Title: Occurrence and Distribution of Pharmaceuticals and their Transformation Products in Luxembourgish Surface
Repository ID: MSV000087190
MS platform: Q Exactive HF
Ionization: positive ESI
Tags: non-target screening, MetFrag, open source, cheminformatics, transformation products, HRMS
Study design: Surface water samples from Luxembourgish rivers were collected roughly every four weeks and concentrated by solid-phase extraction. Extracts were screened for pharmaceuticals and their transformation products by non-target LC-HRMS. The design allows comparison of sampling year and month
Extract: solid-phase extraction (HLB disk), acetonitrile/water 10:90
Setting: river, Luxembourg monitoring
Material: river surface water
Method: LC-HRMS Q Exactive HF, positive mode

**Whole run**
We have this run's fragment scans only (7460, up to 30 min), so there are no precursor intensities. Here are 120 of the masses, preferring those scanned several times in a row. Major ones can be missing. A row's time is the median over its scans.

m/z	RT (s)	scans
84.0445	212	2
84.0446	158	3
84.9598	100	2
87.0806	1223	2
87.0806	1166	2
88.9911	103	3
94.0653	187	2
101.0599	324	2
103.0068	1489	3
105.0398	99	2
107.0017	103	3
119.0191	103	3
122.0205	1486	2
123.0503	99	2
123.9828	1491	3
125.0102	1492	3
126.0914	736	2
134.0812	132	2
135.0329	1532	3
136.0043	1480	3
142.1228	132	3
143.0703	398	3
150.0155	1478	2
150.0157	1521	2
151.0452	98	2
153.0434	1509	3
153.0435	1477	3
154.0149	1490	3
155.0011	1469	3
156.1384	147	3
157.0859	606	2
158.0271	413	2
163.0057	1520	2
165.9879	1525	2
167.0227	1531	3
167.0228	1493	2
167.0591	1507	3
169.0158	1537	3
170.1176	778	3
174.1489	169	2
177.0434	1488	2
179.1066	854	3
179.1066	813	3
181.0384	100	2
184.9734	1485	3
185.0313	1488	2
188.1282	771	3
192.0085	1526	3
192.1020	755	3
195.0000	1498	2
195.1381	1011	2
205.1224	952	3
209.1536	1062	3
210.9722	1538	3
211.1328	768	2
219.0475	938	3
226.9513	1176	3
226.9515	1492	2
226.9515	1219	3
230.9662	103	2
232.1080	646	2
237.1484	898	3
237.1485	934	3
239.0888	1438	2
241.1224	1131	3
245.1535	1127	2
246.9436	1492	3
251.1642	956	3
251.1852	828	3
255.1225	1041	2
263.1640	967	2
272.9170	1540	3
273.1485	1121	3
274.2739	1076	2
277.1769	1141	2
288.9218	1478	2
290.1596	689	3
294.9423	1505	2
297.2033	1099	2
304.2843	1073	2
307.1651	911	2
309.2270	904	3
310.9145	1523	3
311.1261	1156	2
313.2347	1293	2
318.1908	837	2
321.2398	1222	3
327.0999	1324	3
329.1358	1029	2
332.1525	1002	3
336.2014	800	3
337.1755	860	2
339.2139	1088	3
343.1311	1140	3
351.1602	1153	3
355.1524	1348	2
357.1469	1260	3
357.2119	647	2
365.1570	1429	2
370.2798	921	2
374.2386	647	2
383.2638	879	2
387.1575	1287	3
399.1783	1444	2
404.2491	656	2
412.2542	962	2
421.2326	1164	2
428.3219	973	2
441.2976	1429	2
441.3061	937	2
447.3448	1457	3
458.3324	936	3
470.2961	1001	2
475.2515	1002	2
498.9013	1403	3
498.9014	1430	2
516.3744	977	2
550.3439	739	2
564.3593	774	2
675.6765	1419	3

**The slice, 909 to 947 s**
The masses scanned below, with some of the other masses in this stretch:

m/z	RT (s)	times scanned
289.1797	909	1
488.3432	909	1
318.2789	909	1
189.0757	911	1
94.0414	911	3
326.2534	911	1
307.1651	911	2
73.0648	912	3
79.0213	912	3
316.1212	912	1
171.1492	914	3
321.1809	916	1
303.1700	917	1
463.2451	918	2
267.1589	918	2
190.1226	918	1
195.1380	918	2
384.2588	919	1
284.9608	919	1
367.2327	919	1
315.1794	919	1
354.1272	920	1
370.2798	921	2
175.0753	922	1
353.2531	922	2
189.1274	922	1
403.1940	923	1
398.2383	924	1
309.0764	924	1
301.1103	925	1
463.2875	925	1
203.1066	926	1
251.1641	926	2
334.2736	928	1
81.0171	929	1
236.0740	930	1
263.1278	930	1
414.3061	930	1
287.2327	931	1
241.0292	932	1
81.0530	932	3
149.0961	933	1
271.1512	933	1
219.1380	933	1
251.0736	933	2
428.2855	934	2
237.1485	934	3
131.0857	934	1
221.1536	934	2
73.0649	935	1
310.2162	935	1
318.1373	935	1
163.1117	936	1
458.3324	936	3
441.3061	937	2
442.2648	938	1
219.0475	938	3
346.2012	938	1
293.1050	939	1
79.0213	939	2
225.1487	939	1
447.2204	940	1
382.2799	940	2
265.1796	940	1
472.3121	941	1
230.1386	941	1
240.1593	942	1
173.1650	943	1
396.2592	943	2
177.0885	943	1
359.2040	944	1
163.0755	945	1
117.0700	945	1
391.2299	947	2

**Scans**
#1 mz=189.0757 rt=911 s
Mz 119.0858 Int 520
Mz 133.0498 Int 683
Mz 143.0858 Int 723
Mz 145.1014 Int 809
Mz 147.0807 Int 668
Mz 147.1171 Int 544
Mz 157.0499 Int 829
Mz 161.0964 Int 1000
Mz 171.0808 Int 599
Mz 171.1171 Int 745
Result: Composition C8H13O5+; not identified further. This scan alone may not settle the call.

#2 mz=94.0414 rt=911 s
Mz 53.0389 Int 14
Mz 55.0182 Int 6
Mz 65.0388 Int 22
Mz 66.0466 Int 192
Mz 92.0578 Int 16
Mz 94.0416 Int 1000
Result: Neutral losses: CO to 66.0466. Low-mass fragments fit 65.0388 C5H5+, 53.0389 C4H5+.

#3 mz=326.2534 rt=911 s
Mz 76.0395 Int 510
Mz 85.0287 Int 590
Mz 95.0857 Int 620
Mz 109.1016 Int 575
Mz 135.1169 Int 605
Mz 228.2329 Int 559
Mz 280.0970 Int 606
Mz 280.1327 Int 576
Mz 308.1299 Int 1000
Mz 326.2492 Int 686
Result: Ion formula probably C15H36NO6+. This scan alone may not settle the call.

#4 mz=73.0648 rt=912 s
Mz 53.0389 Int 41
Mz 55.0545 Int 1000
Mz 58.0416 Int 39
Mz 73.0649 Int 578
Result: Likely formula C4H8O ([M+H]+, ion C4H9O+).
Peaks: 55.0545 C4H7+ | 73.0649 C4H9O+ (precursor)
Candidates for C4H8O [M+H]+, with the chance of each: Butanone, CCC(C)=O: 47% | 2-methylpropanal, CC(C)C=O: 11% | not listed: 42%

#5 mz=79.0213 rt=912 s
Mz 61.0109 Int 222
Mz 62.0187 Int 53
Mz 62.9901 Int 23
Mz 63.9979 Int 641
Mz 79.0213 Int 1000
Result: [M+H]+ of C2H6OS: Dimethyl sulfoxide, C[S+](C)[O-].
Peaks: 61.0109 C2H5S+ | 79.0213 C2H7OS+ (precursor)
Candidates for C2H6OS [M+H]+, with the chance of each: Dimethyl sulfoxide, C[S+](C)[O-]: 90% | not listed: 10%

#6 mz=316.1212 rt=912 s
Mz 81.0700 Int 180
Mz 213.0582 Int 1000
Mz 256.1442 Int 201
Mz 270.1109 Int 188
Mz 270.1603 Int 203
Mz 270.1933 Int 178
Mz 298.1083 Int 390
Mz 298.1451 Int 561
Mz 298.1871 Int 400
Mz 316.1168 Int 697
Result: Low-mass fragments fit 81.0700 C6H9+.

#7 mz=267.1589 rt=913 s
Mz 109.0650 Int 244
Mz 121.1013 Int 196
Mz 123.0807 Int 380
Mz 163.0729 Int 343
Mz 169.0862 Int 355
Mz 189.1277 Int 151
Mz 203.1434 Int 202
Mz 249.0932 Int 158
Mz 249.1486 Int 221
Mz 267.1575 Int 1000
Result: Neutral losses: H2O to 249.1486, CH2O2 + H2O to 203.1434, C6H10O4 to 121.1013. Low-mass fragments fit 123.0807 C8H11O+, 121.1013 C9H13+, 109.0650 C7H9O+.

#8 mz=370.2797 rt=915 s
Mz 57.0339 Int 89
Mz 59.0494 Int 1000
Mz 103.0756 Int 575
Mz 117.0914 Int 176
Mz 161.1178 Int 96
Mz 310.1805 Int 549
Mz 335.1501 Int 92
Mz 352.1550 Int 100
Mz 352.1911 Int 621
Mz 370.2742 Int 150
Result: Ion formula probably C17H40NO7+.
Peaks: 57.0339 C3H5O+ | 59.0494 C3H7O+ | 103.0756 C5H11O2+ | 117.0914 C6H13O2+ | 161.1178 C8H17O3+
Candidates for C17H36O7 [M+NH4]+, with the chance of each: CC(O)COC(C)COC(C)COC(C)COC(C)COCCO (in silico): 8% | CC(CO)OCC(C)OCC(C)OCC(C)OCC(C)OCCO (in silico): 5% | not listed: 87%

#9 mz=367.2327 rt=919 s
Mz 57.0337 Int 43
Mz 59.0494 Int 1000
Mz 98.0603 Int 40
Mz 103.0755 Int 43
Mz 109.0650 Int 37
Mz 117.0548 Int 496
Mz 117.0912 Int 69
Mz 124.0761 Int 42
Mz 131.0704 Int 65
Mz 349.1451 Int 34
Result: Ion formula probably C17H35O8+.
Peaks: 57.0337 C3H5O+ | 59.0494 C3H7O+ | 103.0755 C5H11O2+ | 117.0548 C5H9O3+ | 117.0912 C6H13O2+ | 131.0704 C6H11O3+

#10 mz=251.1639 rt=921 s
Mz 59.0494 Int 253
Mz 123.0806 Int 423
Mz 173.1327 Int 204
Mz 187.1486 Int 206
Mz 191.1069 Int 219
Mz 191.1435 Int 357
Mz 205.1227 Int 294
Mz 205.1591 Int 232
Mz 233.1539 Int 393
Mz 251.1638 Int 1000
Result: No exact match. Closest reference: Damsin, C=C1C(=O)OC2C1CCC(C)C1CCC(=O)C12C ([M+H]+ 249.1485), shifted by +2.0157 (+H2). 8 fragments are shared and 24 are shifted. Likely C15H22O3, observed as [M+H]+. The link is tentative.
Peaks: 123.0806 C8H11O+ | 173.1327 C13H17+ | 187.1486 C14H19+ | 191.1069 C12H15O2+ | 191.1435 C13H19O+ | 205.1591 C14H21O+ | 233.1539 C15H21O2+ | 251.1638 C15H23O3+ (precursor)

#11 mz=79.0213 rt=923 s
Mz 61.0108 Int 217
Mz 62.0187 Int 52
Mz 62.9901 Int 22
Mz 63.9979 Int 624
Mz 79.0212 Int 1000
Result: [M+H]+ of C2H6OS: Dimethyl sulfoxide, C[S+](C)[O-].
Peaks: 61.0108 C2H5S+ | 79.0212 C2H7OS+ (precursor)
Candidates for C2H6OS [M+H]+, with the chance of each: Dimethyl sulfoxide, C[S+](C)[O-]: 90% | not listed: 10%

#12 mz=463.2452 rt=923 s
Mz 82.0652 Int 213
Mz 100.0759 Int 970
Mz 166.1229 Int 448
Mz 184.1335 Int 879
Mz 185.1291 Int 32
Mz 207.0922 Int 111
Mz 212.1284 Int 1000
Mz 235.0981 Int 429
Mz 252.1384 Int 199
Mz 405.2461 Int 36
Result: Likely formula C25H30N6O3 ([M+H]+, ion C25H31N6O3+). This scan alone may not settle the call.
Peaks: 82.0652 C5H8N+ | 100.0759 C5H10NO+ | 166.1229 C10H16NO+ | 184.1335 C10H18NO2+ | 207.0922 C14H11N2+ | 212.1284 C11H18NO3+ | 235.0981 C14H11N4+ | 252.1384 C17H18NO+

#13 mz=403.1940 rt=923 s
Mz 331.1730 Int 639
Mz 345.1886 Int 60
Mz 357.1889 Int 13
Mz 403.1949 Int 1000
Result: Likely formula C17H32O9 ([M+Na]+, ion C17H32NaO9+). Likely class: Carboxylic acids and derivatives.
Peaks: 331.1730 C14H28NaO7+ | 345.1886 C15H30NaO7+ | 403.1949 C17H32NaO9+ (precursor)
Candidates for C17H32O9 [M+Na]+, with the chance of each: C=CCOCCOCCOCCOCCOCCOCCOCC(=O)O: 21% | C=COCCOCCOCCOCCOCCOCCOCCC(=O)O: 13% | C=CC(=O)OCCOCCOCCOCCOCCOCCOCCO: 4% | not listed: 62%

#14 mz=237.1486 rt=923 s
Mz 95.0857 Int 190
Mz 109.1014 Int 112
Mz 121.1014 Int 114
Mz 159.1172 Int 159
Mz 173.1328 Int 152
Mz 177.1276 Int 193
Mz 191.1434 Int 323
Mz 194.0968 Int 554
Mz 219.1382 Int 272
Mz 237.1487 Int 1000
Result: Likely formula C14H20O3 ([M+H]+, ion C14H21O3+).
Peaks: 95.0857 C7H11+ | 109.1014 C8H13+ | 121.1014 C9H13+ | 159.1172 C12H15+ | 173.1328 C13H17+ | 177.1276 C12H17O+ | 191.1434 C13H19O+ | 219.1382 C14H19O2+ | 237.1487 C14H21O3+ (precursor)

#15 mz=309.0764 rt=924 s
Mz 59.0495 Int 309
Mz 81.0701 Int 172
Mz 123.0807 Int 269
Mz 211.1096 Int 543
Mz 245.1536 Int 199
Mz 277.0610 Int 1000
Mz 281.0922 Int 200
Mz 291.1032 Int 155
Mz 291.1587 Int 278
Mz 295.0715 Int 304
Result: Low-mass fragments fit 123.0807 C8H11O+, 81.0701 C6H9+, 59.0495 C3H7O+.

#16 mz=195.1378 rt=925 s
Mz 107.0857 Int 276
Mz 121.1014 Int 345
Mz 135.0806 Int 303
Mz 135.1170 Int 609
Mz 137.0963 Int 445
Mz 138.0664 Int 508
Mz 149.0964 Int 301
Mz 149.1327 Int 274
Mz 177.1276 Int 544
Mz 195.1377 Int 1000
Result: Likely formula C12H18O2 ([M+H]+, ion C12H19O2+).
Peaks: 107.0857 C8H11+ | 121.1014 C9H13+ | 135.0806 C9H11O+ | 135.1170 C10H15+ | 137.0963 C9H13O+ | 149.0964 C10H13O+ | 149.1327 C11H17+ | 177.1276 C12H17O+ | 195.1377 C12H19O2+ (precursor)

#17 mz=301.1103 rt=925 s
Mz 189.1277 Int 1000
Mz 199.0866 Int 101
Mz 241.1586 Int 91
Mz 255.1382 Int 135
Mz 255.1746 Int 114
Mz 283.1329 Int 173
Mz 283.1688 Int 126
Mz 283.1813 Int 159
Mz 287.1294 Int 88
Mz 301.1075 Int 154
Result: Candidate ion formulas, none certain: C17H18ClN2O+ 0.08.

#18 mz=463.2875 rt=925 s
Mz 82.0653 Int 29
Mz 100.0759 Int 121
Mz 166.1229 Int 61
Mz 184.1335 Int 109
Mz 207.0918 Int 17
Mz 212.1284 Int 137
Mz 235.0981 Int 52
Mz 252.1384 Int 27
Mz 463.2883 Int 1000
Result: Composition C21H44NaO9+; not identified further. Another ion of the same compound would help confirm this.

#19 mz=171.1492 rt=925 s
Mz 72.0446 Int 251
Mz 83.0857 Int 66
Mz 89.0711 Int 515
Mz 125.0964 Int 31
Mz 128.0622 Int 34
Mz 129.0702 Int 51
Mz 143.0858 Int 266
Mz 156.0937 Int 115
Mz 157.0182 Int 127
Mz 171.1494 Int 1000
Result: Tentatively 3-Cyclohexyl-1,1-dimethylurea, CN(C)C(=O)NC1CCCCC1 or a related isomer (C9H18N2O, [M+H]+).
Peaks: 72.0446 C3H6NO+ | 83.0857 C6H11+ | 89.0711 C3H9N2O+ | 125.0964 C8H13O+ | 171.1494 C9H19N2O+ (precursor)
Candidates for C9H18N2O [M+H]+, with the chance of each: 3-Cyclohexyl-1,1-dimethylurea, CN(C)C(=O)NC1CCCCC1: 32% | not listed: 68%

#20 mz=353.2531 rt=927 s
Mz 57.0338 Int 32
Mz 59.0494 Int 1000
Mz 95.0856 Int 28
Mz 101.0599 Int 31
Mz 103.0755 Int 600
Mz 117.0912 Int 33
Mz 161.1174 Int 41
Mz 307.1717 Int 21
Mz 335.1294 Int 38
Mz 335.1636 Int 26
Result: Tentatively CC(O)COC(C)COC(C)COC(C)COC(C)COC(C)O or a related isomer (C17H36O7, [M+H]+).
Peaks: 59.0494 C3H7O+ | 103.0755 C5H11O2+ | 161.1174 C8H17O3+
Candidates for C17H36O7 [M+H]+, with the chance of each: CC(O)COC(C)COC(C)COC(C)COC(C)COC(C)O: 8% | CC(O)COC(C)COC(C)COC(C)COC(C)COCCO (in silico): 8% | CC(CO)OCC(C)OCC(C)OCC(C)OCC(C)OCCO (in silico): 5% | not listed: 79%

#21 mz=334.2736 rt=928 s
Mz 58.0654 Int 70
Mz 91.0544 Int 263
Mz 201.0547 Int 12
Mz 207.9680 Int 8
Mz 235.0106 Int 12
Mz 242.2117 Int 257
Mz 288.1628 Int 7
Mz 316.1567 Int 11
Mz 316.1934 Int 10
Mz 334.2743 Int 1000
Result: Likely formula C21H36NO2 ([M]+, ion C21H36NO2+).
Peaks: 58.0654 C3H8N+ | 91.0544 C7H7+ | 242.2117 C14H28NO2+ | 334.2743 C21H36NO2+ (precursor)
Candidates for C21H36NO2 [M]+, with the chance of each: C[N+](C)(CCCCCCCCCCCC(=O)O)Cc1ccccc1 (in silico): 20% | not listed: 80%

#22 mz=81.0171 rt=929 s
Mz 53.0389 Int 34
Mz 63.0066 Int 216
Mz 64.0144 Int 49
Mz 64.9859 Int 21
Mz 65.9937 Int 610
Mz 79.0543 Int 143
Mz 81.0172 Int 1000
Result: Neutral losses: H2O to 63.0066.

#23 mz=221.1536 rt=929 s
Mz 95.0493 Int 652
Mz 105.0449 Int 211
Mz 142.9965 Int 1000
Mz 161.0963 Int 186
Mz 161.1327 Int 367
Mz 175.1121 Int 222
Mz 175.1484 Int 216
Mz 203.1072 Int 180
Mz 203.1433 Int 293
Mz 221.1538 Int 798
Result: Composition C14H21O2+; not identified further.
Peaks: 95.0493 C6H7O+ | 161.0963 C11H13O+ | 161.1327 C12H17+ | 175.1121 C12H15O+ | 175.1484 C13H19+ | 203.1433 C14H19O+ | 221.1538 C14H21O2+ (precursor)

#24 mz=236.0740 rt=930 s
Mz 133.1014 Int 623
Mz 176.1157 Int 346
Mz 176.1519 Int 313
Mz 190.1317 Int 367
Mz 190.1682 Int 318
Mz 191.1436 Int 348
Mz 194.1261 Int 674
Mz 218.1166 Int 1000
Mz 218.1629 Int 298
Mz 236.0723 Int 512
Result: Ion formula probably C12H14NO2S+. Another ion of the same compound would help confirm this.

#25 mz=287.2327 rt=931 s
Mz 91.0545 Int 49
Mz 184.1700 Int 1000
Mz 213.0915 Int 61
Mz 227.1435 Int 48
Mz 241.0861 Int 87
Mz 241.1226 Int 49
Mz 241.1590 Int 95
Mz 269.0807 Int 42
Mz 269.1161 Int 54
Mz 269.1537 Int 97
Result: [M+H]+ of C15H30N2O3; best candidate, uncertain: carboxymethyl-dimethyl-[3-(octanoylamino)propyl]azanium, CCCCCCCC(=O)NCCC[N+](C)(C)CC(=O)[O-]. Another ion of the same compound would help confirm this.
Peaks: 91.0545 C7H7+ | 184.1700 C11H22NO+

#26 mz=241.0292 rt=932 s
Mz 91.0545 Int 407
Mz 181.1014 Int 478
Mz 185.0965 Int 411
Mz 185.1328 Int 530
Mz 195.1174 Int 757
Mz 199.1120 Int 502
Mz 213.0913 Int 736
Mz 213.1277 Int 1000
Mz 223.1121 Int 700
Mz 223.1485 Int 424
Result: Composition C12H10NaO2S+; not identified further. Another ion of the same compound would help confirm this.

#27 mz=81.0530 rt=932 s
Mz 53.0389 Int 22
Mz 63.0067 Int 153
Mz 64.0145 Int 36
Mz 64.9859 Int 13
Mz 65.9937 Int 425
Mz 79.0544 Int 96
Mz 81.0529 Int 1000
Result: Ion formula probably C5H6N+. The selected precursor is its M+1 isotope peak.

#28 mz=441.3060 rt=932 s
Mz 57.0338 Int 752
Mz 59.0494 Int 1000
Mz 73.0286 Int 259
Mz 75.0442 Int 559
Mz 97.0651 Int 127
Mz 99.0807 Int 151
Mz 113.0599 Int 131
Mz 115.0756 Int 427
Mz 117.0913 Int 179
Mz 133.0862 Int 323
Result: Likely formula C21H44O9 ([M+H]+, ion C21H45O9+).
Peaks: 57.0338 C3H5O+ | 59.0494 C3H7O+ | 73.0286 C3H5O2+ | 75.0442 C3H7O2+ | 97.0651 C6H9O+ | 99.0807 C6H11O+ | 113.0599 C6H9O2+ | 115.0756 C6H11O2+ | 117.0913 C6H13O2+ | 133.0862 C6H13O3+
Candidates for C21H44O9 [M+H]+, with the chance of each: CC(O)COC(C)COCC(COCC(C)OCC(C)O)OCC(C)OCC(C)O: 13% | CC(CO)OCC(C)OCC(C)OCC(C)OCC(C)OCC(C)OCC(O)CO: 12% | CC(O)COC(CO)COC(C)COC(C)COC(C)COC(C)COC(C)CO (in silico): 5% | CC(O)COC(C)COC(C)COC(C)COC(C)COC(C)COCC(O)CO: 4% | not listed: 66%

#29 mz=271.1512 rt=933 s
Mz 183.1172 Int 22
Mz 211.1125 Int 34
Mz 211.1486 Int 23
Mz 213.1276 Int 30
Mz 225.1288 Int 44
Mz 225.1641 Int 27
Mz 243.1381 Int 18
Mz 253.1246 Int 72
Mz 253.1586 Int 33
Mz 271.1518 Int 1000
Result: Unknown.

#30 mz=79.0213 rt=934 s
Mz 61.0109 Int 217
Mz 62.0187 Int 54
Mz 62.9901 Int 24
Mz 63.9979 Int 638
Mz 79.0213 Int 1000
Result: [M+H]+ of C2H6OS: Dimethyl sulfoxide, C[S+](C)[O-].
Peaks: 61.0109 C2H5S+ | 79.0213 C2H7OS+ (precursor)
Candidates for C2H6OS [M+H]+, with the chance of each: Dimethyl sulfoxide, C[S+](C)[O-]: 90% | not listed: 10%

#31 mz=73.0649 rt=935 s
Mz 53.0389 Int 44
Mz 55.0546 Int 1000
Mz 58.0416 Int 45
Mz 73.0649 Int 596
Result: Likely formula C4H8O ([M+H]+, ion C4H9O+). Likely class: Organooxygen compounds.
Peaks: 55.0546 C4H7+ | 73.0649 C4H9O+ (precursor)
Candidates for C4H8O [M+H]+, with the chance of each: Butanone, CCC(C)=O: 47% | 2-methylpropanal, CC(C)C=O: 11% | not listed: 42%

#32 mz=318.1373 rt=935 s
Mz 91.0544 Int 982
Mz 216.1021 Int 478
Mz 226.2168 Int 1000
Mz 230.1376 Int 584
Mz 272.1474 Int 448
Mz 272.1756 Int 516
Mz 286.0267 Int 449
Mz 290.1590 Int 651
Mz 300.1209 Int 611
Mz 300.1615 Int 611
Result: Low-mass fragments fit 91.0544 C7H7+. Often a marker: 91.0544 (benzyl or tropylium); isomers are possible.

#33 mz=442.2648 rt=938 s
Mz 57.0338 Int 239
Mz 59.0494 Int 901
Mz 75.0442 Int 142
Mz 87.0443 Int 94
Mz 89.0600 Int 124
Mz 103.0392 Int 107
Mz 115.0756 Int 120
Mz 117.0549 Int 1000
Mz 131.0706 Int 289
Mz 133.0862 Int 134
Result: Likely formula C19H36O10 ([M+NH4]+, ion C19H40NO10+).
Peaks: 57.0338 C3H5O+ | 59.0494 C3H7O+ | 75.0442 C3H7O2+ | 87.0443 C4H7O2+ | 89.0600 C4H9O2+ | 103.0392 C4H7O3+ | 115.0756 C6H11O2+ | 117.0549 C5H9O3+ | 131.0706 C6H11O3+ | 133.0862 C6H13O3+

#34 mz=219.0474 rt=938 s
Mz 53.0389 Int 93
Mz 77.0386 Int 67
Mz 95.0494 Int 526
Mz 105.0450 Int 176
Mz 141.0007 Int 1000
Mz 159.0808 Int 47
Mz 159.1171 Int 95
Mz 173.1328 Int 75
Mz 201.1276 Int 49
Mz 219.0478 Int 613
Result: Likely Diphenylsulfone, O=S(=O)(c1ccccc1)c1ccccc1 (C12H10O2S, [M+H]+).
Peaks: 53.0389 C4H5+ | 77.0386 C6H5+ phenyl | 95.0494 C6H7O+ | 141.0007 C6H5O2S+ (piece *S(=O)(=O)c1ccccc1) | 159.0808 C11H11O+ | 219.0478 C12H11O2S+ (precursor)
Candidates for C12H10O2S [M+H]+, with the chance of each: Diphenylsulfone, O=S(=O)(c1ccccc1)c1ccccc1: 78% | not listed: 22%

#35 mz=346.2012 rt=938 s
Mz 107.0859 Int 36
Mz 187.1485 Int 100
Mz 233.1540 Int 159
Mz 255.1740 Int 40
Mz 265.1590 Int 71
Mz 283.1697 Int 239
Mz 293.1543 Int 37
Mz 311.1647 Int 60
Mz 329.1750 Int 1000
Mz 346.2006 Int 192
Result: Composition C20H28NO4+; not identified further.
Peaks: 187.1485 C14H19+ | 233.1540 C15H21O2+ | 265.1590 C19H21O+ | 283.1697 C19H23O2+ | 311.1647 C20H23O3+ | 329.1750 C20H25O4+ | 346.2006 C20H28NO4+ (precursor)

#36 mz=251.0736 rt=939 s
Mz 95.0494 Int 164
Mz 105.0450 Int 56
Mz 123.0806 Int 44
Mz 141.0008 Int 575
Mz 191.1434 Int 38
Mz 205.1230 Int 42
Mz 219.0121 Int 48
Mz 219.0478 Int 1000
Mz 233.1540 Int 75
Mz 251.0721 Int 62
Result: Ion formula probably C13H15O3S+.
Peaks: 95.0494 C6H7O+ | 123.0806 C8H11O+ | 141.0008 C6H5O2S+ | 219.0478 C12H11O2S+ | 251.0721 C13H15O3S+ (precursor)

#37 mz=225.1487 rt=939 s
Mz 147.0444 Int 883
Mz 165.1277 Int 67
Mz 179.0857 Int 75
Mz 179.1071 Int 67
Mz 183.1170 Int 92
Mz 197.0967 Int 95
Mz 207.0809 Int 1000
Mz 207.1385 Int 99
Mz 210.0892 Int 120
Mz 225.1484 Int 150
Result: Likely formula C13H20O3 ([M+H]+, ion C13H21O3+). Some main peaks are unassigned, so the spectrum may be mixed.

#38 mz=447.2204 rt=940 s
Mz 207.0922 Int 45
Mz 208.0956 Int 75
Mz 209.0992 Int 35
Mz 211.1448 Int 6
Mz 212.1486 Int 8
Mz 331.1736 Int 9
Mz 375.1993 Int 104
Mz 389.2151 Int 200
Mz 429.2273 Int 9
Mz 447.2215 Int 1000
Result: Elutes with scan 33, and together they fit one molecule, C19H36O10, as [M+NH4]+ there and [M+Na]+ here. So this ion is probably C19H36NaO10+.
Peaks: 331.1736 C14H28NaO7+ | 375.1993 C16H32NaO8+ | 389.2151 C17H34NaO8+ | 447.2215 C19H36NaO10+ (precursor)
Candidates for C19H36O10 [M+Na]+, with the chance of each: C=COCCOCCOCCOCCOCCOCCOCCOCCC(=O)O: 23% | not listed: 77%

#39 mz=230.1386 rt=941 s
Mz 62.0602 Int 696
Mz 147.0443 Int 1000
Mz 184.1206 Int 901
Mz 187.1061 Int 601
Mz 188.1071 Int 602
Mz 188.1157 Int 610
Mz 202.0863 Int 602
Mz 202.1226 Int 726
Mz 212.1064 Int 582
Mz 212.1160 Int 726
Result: Ion formula probably C11H20NO4+. Another ion of the same compound would help confirm this.

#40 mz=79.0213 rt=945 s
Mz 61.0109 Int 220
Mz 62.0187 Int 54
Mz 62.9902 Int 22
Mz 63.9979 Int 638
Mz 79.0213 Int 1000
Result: [M+H]+ of C2H6OS: Dimethyl sulfoxide, C[S+](C)[O-].
Peaks: 61.0109 C2H5S+ | 79.0213 C2H7OS+ (precursor)
Candidates for C2H6OS [M+H]+, with the chance of each: Dimethyl sulfoxide, C[S+](C)[O-]: 90% | not listed: 10%

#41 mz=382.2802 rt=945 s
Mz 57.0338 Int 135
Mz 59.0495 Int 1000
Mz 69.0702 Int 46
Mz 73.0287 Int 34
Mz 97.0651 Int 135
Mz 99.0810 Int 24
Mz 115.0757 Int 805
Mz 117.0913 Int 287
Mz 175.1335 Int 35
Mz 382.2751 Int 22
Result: Likely formula C18H36O7 ([M+NH4]+, ion C18H40NO7+). Likely class: Organooxygen compounds.
Peaks: 57.0338 C3H5O+ | 59.0495 C3H7O+ | 69.0702 C5H9+ | 97.0651 C6H9O+ | 115.0757 C6H11O2+ | 117.0913 C6H13O2+

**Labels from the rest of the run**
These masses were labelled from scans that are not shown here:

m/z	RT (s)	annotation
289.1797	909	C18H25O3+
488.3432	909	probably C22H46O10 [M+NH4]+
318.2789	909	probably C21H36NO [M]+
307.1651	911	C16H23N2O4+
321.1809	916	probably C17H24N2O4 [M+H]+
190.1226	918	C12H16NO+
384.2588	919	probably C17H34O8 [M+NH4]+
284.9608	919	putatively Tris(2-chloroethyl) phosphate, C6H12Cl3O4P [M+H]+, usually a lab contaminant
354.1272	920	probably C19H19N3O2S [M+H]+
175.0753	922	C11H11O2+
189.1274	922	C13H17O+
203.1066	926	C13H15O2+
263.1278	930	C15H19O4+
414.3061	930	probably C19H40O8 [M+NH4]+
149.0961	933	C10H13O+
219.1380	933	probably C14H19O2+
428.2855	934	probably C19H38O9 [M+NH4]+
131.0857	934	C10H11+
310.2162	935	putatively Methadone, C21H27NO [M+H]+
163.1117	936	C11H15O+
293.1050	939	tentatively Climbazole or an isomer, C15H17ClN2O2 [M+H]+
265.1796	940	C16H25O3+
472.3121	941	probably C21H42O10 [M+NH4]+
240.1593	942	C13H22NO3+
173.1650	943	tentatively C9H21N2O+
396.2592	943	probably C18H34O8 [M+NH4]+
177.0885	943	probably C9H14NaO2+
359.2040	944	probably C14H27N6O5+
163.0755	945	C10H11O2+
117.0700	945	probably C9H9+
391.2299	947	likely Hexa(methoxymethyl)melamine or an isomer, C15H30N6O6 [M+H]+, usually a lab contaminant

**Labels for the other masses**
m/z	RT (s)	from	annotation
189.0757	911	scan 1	probably C8H13O5+
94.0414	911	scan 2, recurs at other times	no label (perhaps background, or a peak's tail)
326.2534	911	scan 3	tentatively C15H36NO6+
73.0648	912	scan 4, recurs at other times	probably C4H8O [M+H]+ (perhaps background, or a peak's tail)
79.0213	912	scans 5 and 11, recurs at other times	Dimethyl sulfoxide, C2H6OS [M+H]+, usually a lab contaminant (perhaps background, or a peak's tail)
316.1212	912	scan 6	no label
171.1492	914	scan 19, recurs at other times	tentatively 3-Cyclohexyl-1,1-dimethylurea or an isomer, C9H18N2O [M+H]+ (perhaps background, or a peak's tail)
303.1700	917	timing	probably [M+H-H2O]+ of the molecule that gives 321.1809 (C17H24N2O4)
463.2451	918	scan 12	probably C25H30N6O3 [M+H]+
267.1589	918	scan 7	no label
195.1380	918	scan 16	probably C12H18O2 [M+H]+
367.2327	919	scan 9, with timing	probably [M+H]+ of the molecule that gives 384.2588 (C17H34O8)
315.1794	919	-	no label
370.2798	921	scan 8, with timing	probably [M+NH4]+ of the molecule that gives 353.2531 (tentatively CC(O)COC(C)COC(C)COC(C)COC(C)COC(C)O or an isomer), usually a lab contaminant
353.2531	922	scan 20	tentatively CC(O)COC(C)COC(C)COC(C)COC(C)COC(C)O or an isomer, C17H36O7 [M+H]+, usually a lab contaminant
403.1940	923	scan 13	probably C17H32O9 [M+Na]+
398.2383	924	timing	probably [M+NH4]+ of the molecule that gives 403.1940 (C17H32O9)
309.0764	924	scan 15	no label
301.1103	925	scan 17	no label
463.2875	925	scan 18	probably C21H44NaO9+
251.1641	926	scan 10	probably C15H22O3 [M+H]+
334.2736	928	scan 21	probably C21H36NO2 [M]+
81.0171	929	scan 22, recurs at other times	no label (perhaps background, or a peak's tail)
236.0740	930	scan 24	tentatively C12H14NO2S+
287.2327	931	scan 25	tentatively carboxymethyl-dimethyl-[3-(octanoylamino)propyl]azanium, C15H30N2O3 [M+H]+, usually a lab contaminant
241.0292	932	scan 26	probably C12H10NaO2S+
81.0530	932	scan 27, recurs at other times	perhaps an isotope peak of C5H6N+ (perhaps background, or a peak's tail)
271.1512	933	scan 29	no label
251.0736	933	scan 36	tentatively C13H15O3S+
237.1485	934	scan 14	probably C14H20O3 [M+H]+
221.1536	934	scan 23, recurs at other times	C14H21O2+ (perhaps background, or a peak's tail)
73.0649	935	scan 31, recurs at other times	probably C4H8O [M+H]+ (perhaps background, or a peak's tail)
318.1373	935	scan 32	no label
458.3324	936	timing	probably [M+NH4]+ of the molecule that gives 441.3061 (C21H44O9)
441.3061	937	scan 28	probably C21H44O9 [M+H]+
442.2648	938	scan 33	probably C19H36O10 [M+NH4]+
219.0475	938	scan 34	likely Diphenylsulfone, C12H10O2S [M+H]+, usually a lab contaminant
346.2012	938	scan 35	C20H28NO4+
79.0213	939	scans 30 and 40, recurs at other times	Dimethyl sulfoxide, C2H6OS [M+H]+, usually a lab contaminant (perhaps background, or a peak's tail)
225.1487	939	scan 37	probably C13H20O3 [M+H]+ (the spectrum may be mixed)
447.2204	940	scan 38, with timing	probably [M+Na]+ of the molecule that gives 442.2648 (C19H36O10)
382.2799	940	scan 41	probably C18H36O7 [M+NH4]+
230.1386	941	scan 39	tentatively C11H20NO4+

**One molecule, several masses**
- At 916 s, 2 masses probably come from one molecule, C17H24N2O4: 321.1809 [M+H]+ and 303.1700 [M+H-H2O]+.
- At 919 s, 2 masses probably come from one molecule, C17H34O8: 384.2588 [M+NH4]+ and 367.2327 [M+H]+.
- At 922 s, 2 masses probably come from one molecule, tentatively CC(O)COC(C)COC(C)COC(C)COC(C)COC(C)O or an isomer (C17H36O7), usually a lab contaminant: 353.2531 [M+H]+ and 370.2798 [M+NH4]+.
- At 923 s, 2 masses probably come from one molecule, C17H32O9: 403.1940 [M+Na]+ and 398.2383 [M+NH4]+.
- At 937 s, 2 masses probably come from one molecule, C21H44O9: 441.3061 [M+H]+ and 458.3324 [M+NH4]+.
- At 938 s, 2 masses probably come from one molecule, C19H36O10: 442.2648 [M+NH4]+ and 447.2204 [M+Na]+.